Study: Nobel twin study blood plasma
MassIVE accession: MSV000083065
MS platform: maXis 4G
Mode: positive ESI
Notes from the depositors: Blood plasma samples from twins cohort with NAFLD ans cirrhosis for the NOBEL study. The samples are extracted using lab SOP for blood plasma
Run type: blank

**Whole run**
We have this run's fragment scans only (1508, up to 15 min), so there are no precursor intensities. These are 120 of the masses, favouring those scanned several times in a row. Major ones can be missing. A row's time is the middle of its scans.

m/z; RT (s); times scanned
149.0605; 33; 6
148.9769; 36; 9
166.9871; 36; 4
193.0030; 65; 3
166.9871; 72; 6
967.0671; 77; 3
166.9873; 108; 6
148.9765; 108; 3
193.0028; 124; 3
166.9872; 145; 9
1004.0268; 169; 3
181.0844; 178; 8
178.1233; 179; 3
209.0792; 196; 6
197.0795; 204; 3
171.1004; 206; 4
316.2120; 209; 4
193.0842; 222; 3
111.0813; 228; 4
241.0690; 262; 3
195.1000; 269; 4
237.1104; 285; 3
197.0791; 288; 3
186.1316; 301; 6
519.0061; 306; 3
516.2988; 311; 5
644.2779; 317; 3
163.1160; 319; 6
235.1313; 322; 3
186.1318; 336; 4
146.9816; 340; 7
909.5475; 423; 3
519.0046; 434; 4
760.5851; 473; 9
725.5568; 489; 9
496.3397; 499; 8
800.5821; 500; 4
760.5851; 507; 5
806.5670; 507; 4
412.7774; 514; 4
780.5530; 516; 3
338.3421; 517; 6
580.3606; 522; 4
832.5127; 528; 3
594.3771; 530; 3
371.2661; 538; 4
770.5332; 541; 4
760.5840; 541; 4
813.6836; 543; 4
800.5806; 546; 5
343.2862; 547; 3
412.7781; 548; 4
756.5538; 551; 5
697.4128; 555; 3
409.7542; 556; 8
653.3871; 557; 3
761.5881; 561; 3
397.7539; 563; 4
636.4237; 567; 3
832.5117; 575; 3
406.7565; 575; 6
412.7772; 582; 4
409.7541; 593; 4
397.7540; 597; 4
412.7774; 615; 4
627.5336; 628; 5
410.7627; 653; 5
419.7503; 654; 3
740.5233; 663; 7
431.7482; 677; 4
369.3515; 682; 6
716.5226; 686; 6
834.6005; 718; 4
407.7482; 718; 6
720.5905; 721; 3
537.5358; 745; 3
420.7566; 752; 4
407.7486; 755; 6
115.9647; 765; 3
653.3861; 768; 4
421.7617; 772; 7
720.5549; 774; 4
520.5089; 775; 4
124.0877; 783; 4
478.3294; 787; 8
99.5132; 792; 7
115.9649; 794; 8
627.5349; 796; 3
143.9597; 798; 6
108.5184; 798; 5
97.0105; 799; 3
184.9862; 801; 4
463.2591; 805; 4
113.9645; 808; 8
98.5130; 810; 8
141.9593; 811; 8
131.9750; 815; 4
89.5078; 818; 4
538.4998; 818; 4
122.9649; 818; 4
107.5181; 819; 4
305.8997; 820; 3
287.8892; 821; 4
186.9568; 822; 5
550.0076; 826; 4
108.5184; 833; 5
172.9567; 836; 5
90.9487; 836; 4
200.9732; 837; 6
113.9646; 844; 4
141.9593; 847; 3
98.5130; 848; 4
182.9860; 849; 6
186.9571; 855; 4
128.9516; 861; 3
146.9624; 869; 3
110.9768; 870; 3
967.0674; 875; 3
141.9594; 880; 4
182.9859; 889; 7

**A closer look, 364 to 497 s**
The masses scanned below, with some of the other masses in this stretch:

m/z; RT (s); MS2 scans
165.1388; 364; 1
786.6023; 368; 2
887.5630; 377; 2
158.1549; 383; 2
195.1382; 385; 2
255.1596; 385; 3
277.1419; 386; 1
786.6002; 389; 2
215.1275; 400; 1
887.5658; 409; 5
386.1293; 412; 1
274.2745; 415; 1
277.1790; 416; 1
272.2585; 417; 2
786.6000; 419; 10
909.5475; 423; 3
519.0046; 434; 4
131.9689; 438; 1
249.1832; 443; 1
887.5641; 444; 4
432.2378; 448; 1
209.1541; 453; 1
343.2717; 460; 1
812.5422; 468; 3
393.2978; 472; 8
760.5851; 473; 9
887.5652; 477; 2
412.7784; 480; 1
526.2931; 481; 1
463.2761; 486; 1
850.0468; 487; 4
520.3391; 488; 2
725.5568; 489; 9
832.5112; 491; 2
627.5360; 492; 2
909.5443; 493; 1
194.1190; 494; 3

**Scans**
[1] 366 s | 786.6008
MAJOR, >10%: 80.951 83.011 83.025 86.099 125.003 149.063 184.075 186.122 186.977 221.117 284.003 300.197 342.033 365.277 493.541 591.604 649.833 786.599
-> Ion formula probably C44H85NO8P+.

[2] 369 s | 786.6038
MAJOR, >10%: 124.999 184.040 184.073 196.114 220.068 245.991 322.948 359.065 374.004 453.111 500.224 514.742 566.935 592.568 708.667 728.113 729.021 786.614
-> [M+H]+ of PC 36:2, C44H84NO8P (rule-based lipid annotation).
Peak assignments: 124.999 C2H6O4P+ | 184.040 C11H6NO2+ | 184.073 C5H15NO4P+ | 245.991 C8H7O7P+• | 592.568 C38H74NO3+ (C6H11O5P lost)

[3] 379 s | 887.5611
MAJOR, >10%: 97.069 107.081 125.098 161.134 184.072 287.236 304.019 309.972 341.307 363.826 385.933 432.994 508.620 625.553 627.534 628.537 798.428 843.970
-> Tentatively the lipid PI 38:4 (C47H83O13P, [M+H]+). This scan alone may not settle the call. (p = 0.67).
Peak assignments: 287.236 C20H31O+ | 309.972 C8H7O11P+• | 341.307 C21H41O3+ | 625.553 C42H73O3+ | 627.534 C41H71O4+

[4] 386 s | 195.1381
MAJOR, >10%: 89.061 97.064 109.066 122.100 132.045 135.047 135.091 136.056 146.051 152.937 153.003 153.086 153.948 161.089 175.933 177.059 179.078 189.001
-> Ion formula probably C12H19O2+. Much of the strong signal is not assigned to this ion.

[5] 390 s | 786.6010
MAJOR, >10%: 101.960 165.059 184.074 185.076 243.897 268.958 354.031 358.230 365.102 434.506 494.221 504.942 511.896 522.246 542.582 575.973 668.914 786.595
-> Fragments are those of a phosphatidylcholine. Mass fits PC 36:2, C44H84NO8P, as [M+H]+.
Peak assignments: 184.074 C5H15NO4P+ | 786.595 C44H85NO8P+ precursor

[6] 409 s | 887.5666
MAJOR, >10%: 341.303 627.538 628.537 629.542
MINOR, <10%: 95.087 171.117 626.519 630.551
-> Ion C47H84O13P+, likely [M+H]+ of C47H83O13P; structure open. (p = 0.91). Class: Glycerophospholipids.
Peak assignments: 171.117 C13H15+ | 341.303 C21H41O3+ | 627.538 C41H71O4+

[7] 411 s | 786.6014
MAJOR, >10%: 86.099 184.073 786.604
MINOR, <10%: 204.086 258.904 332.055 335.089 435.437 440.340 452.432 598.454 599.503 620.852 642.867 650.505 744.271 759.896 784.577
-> Level 3: PC 36:2 | C44H84NO8P | [M+H]+.
Peak assignments: 184.073 C5H15NO4P+ | 204.086 C8H14NO5+ | 335.089 C13H20O8P+ | 786.604 C44H85NO8P+ precursor

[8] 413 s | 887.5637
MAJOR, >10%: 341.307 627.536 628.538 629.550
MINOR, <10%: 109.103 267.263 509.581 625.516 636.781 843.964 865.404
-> Likely the lipid PI 38:4 (C47H83O13P, [M+H]+). This scan alone may not settle the call. (p = 0.76).
Peak assignments: 341.307 C21H41O3+ | 627.536 C41H71O4+ | 629.550 C41H73O4+

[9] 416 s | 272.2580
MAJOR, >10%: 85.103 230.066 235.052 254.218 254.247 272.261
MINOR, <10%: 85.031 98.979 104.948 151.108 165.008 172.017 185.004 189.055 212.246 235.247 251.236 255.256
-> Formula candidates: C16H34NO2+, score 0.56. Top candidate: [M+H]+ of C16H33NO2. Mass differences fit H2O to 254.247.

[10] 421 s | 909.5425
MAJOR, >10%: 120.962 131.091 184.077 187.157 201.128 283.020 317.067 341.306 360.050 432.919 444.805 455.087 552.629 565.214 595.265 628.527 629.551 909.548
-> Ion formula probably C47H83NaO13P+. This scan alone may not settle the call.

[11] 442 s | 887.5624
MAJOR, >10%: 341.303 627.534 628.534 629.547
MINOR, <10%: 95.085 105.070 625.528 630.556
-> Ion C47H84O13P+, likely [M+H]+ of C47H83O13P; structure open. (p = 0.94). Class: Glycerophospholipids.
Peak assignments: 95.085 C7H11+ | 105.070 C8H9+ | 341.303 C21H41O3+ | 627.534 C41H71O4+

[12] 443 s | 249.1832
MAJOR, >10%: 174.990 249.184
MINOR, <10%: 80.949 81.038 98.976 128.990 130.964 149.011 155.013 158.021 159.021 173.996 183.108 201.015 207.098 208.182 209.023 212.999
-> Ion formula probably C14H26NaO2+. Another ion of the same compound would help confirm this.

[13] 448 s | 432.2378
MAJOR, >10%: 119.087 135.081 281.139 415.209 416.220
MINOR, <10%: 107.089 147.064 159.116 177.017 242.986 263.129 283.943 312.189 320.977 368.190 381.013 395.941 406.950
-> Ion formula probably C23H31N5NaO2+.

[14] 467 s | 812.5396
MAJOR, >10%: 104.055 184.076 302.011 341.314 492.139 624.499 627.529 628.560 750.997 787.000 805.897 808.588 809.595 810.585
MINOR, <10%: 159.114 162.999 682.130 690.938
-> Tentatively the lipid PS 38:4 (C44H78NO10P, [M+H]+). (p = 0.58).
Peak assignments: 184.076 C12H10NO+

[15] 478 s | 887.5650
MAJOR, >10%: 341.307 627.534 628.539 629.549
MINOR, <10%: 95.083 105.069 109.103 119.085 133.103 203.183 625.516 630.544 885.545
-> Ion C47H84O13P+, likely [M+H]+ of C47H83O13P; structure open. (p = 0.95). Class: Glycerophospholipids.
Peak assignments: 105.069 C8H9+ | 119.085 C9H11+ | 627.534 C41H71O4+ | 629.549 C41H73O4+

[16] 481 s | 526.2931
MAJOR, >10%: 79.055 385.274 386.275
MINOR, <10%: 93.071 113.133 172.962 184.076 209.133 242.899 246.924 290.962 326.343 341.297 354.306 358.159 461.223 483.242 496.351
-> Ion formula probably C27H45NO7P+. (p = 0.83). Class: Glycerophospholipids.
Peak assignments: 79.055 C6H7+ | 93.071 C7H9+ | 113.133 C8H17+ | 184.076 C12H10NO+ | 209.133 C16H17+ | 385.274 C25H37O3+ (C2H8NO4P lost)

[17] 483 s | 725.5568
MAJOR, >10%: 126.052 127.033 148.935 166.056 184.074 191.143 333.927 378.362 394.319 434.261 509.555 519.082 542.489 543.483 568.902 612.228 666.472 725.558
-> Ion formula probably C41H78N2O6P+. This scan alone may not settle the call.

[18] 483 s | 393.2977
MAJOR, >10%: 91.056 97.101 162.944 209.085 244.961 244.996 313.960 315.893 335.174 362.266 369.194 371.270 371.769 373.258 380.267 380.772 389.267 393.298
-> No annotation.

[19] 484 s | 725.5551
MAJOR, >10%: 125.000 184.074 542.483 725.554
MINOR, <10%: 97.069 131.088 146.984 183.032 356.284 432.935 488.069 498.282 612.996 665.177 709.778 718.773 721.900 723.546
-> Tentatively the lipid SM 36:4;O2 (C41H77N2O6P, [M+H]+). This scan alone may not settle the call. (p = 0.68).
Peak assignments: 125.000 C2H6O4P+ | 146.984 C4H4O4P+ | 184.074 C5H15NO4P+ | 725.554 C41H78N2O6P+ precursor

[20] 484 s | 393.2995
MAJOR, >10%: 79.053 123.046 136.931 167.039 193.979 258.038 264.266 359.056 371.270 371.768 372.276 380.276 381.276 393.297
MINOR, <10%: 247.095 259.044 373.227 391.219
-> Unknown.

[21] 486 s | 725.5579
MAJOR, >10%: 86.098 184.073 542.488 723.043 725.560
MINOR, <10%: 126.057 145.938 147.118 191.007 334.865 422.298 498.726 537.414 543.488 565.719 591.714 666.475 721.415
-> Likely the lipid SM 36:4;O2 (C41H77N2O6P, [M+H]+). (p = 0.75).
Peak assignments: 184.073 C5H15NO4P+ | 725.560 C41H78N2O6P+ precursor

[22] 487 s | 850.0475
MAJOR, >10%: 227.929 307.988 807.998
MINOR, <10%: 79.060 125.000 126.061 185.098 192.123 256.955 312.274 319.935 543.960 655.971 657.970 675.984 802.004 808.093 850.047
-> Mass differences fit C3H6 to 807.998.

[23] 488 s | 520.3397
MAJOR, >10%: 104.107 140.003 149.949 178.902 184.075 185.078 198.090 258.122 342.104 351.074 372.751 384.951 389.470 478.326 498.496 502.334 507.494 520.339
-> Ion C26H51NO7P+, likely [M+H]+ of C26H50NO7P; structure open.

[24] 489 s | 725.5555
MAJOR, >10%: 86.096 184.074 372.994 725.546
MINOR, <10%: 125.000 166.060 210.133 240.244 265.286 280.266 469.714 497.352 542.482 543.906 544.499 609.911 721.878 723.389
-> Ion formula probably C41H78N2O6P+. This scan alone may not settle the call.

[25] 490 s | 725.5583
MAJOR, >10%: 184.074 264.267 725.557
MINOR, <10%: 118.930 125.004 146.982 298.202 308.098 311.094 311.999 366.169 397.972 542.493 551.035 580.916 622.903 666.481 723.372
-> Ion C41H78N2O6P+, likely [M+H]+ of C41H77N2O6P; structure open. (p = 0.79). Class: Sphingolipids.
Peak assignments: 184.074 C5H15NO4P+ | 264.267 C18H34N+ | 542.493 C36H64NO2+ (C5H14NO4P lost) | 725.557 C41H78N2O6P+ precursor

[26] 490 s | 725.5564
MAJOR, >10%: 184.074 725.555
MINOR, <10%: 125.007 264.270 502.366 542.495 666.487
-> Tentatively the lipid SM 36:4;O2 (C41H77N2O6P, [M+H]+). (p = 0.58).
Peak assignments: 184.074 C5H15NO4P+ | 264.270 C18H34N+ | 502.366 C27H53NO5P+ | 542.495 C36H64NO2+ (C5H14NO4P lost) | 666.487 C38H69NO6P+ (C3H9N lost) | 725.555 C41H78N2O6P+ precursor

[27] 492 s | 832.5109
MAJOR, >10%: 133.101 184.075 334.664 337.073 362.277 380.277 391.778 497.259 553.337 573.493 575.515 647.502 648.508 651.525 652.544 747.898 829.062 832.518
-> Lipid: PS 40:8 (C46H74NO10P, [M+H]+).
Peak assignments: 133.101 C10H13+ | 573.493 C40H63NO+• | 652.544 C43H72O4+• | 832.518 C46H75NO10P+ precursor

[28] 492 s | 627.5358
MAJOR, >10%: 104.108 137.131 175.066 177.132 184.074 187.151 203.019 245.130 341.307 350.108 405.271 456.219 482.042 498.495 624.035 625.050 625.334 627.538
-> Mass differences fit C5H7NO3 to 498.495.

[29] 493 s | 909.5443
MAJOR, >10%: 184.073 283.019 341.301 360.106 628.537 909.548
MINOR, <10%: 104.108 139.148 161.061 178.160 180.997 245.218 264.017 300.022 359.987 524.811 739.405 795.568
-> Likely the lipid PI 38:4 (C47H83O13P, [M+Na]+). (p = 0.75).
Peak assignments: 139.148 C10H19+ | 161.061 C10H9O2+ | 283.019 C6H13NaO9P+ | 909.548 C47H83NaO13P+ precursor

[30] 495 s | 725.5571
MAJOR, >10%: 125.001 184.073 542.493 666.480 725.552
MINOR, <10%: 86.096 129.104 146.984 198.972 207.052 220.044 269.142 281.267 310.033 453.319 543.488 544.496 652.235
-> Ion C41H78N2O6P+, likely [M+H]+ of C41H77N2O6P; structure open. (p = 0.78). Class: Sphingolipids.
Peak assignments: 86.096 C5H12N+ | 146.984 C4H4O4P+ | 184.073 C5H15NO4P+ | 207.052 C6H12N2O4P+ | 542.493 C36H64NO2+ (C5H14NO4P lost) | 725.552 C41H78N2O6P+ precursor

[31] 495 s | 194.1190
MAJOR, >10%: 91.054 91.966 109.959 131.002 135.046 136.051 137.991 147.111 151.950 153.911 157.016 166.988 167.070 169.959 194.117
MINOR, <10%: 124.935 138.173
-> Mass differences fit C3H9N to 135.046.

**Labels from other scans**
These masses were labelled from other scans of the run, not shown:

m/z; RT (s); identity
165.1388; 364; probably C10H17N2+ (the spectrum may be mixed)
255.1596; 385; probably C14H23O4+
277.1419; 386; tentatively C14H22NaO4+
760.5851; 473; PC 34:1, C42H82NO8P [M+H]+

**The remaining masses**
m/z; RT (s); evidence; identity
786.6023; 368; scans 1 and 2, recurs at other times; PC 36:2, C44H84NO8P [M+H]+ (perhaps background, or a peak's tail)
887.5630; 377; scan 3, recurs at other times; tentatively PI 38:4, C47H83O13P [M+H]+ (perhaps background, or a peak's tail)
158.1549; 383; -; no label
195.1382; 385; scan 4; tentatively C12H19O2+ (the spectrum may be mixed)
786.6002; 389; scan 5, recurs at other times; PC 36:2, C44H84NO8P [M+H]+ (perhaps background, or a peak's tail)
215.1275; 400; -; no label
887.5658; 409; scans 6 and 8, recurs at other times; likely PI 38:4, C47H83O13P [M+H]+ (perhaps background, or a peak's tail)
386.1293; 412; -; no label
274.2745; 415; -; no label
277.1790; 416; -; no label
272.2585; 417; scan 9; no label
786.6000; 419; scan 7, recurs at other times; PC 36:2, C44H84NO8P [M+H]+ (perhaps background, or a peak's tail)
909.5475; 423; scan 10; tentatively C47H83NaO13P+
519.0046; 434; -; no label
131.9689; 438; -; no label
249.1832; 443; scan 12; tentatively C14H26NaO2+
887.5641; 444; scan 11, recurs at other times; probably C47H83O13P [M+H]+ (perhaps background, or a peak's tail)
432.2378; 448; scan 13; tentatively C23H31N5NaO2+
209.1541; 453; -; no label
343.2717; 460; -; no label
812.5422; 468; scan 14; tentatively PS 38:4, C44H78NO10P [M+H]+
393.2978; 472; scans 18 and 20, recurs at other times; no label (perhaps background, or a peak's tail)
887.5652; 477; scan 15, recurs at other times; probably C47H83O13P [M+H]+ (perhaps background, or a peak's tail)
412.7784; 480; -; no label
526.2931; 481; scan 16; tentatively C27H45NO7P+
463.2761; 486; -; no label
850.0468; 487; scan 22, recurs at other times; no label (perhaps background, or a peak's tail)
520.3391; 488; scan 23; probably C26H50NO7P [M+H]+
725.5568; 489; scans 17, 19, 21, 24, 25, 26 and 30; likely SM 36:4;O2, C41H77N2O6P [M+H]+
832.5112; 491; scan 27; PS 40:8, C46H74NO10P [M+H]+
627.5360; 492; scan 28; no label
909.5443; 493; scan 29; likely PI 38:4, C47H83O13P [M+Na]+
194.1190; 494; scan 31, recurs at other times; no label (perhaps background, or a peak's tail)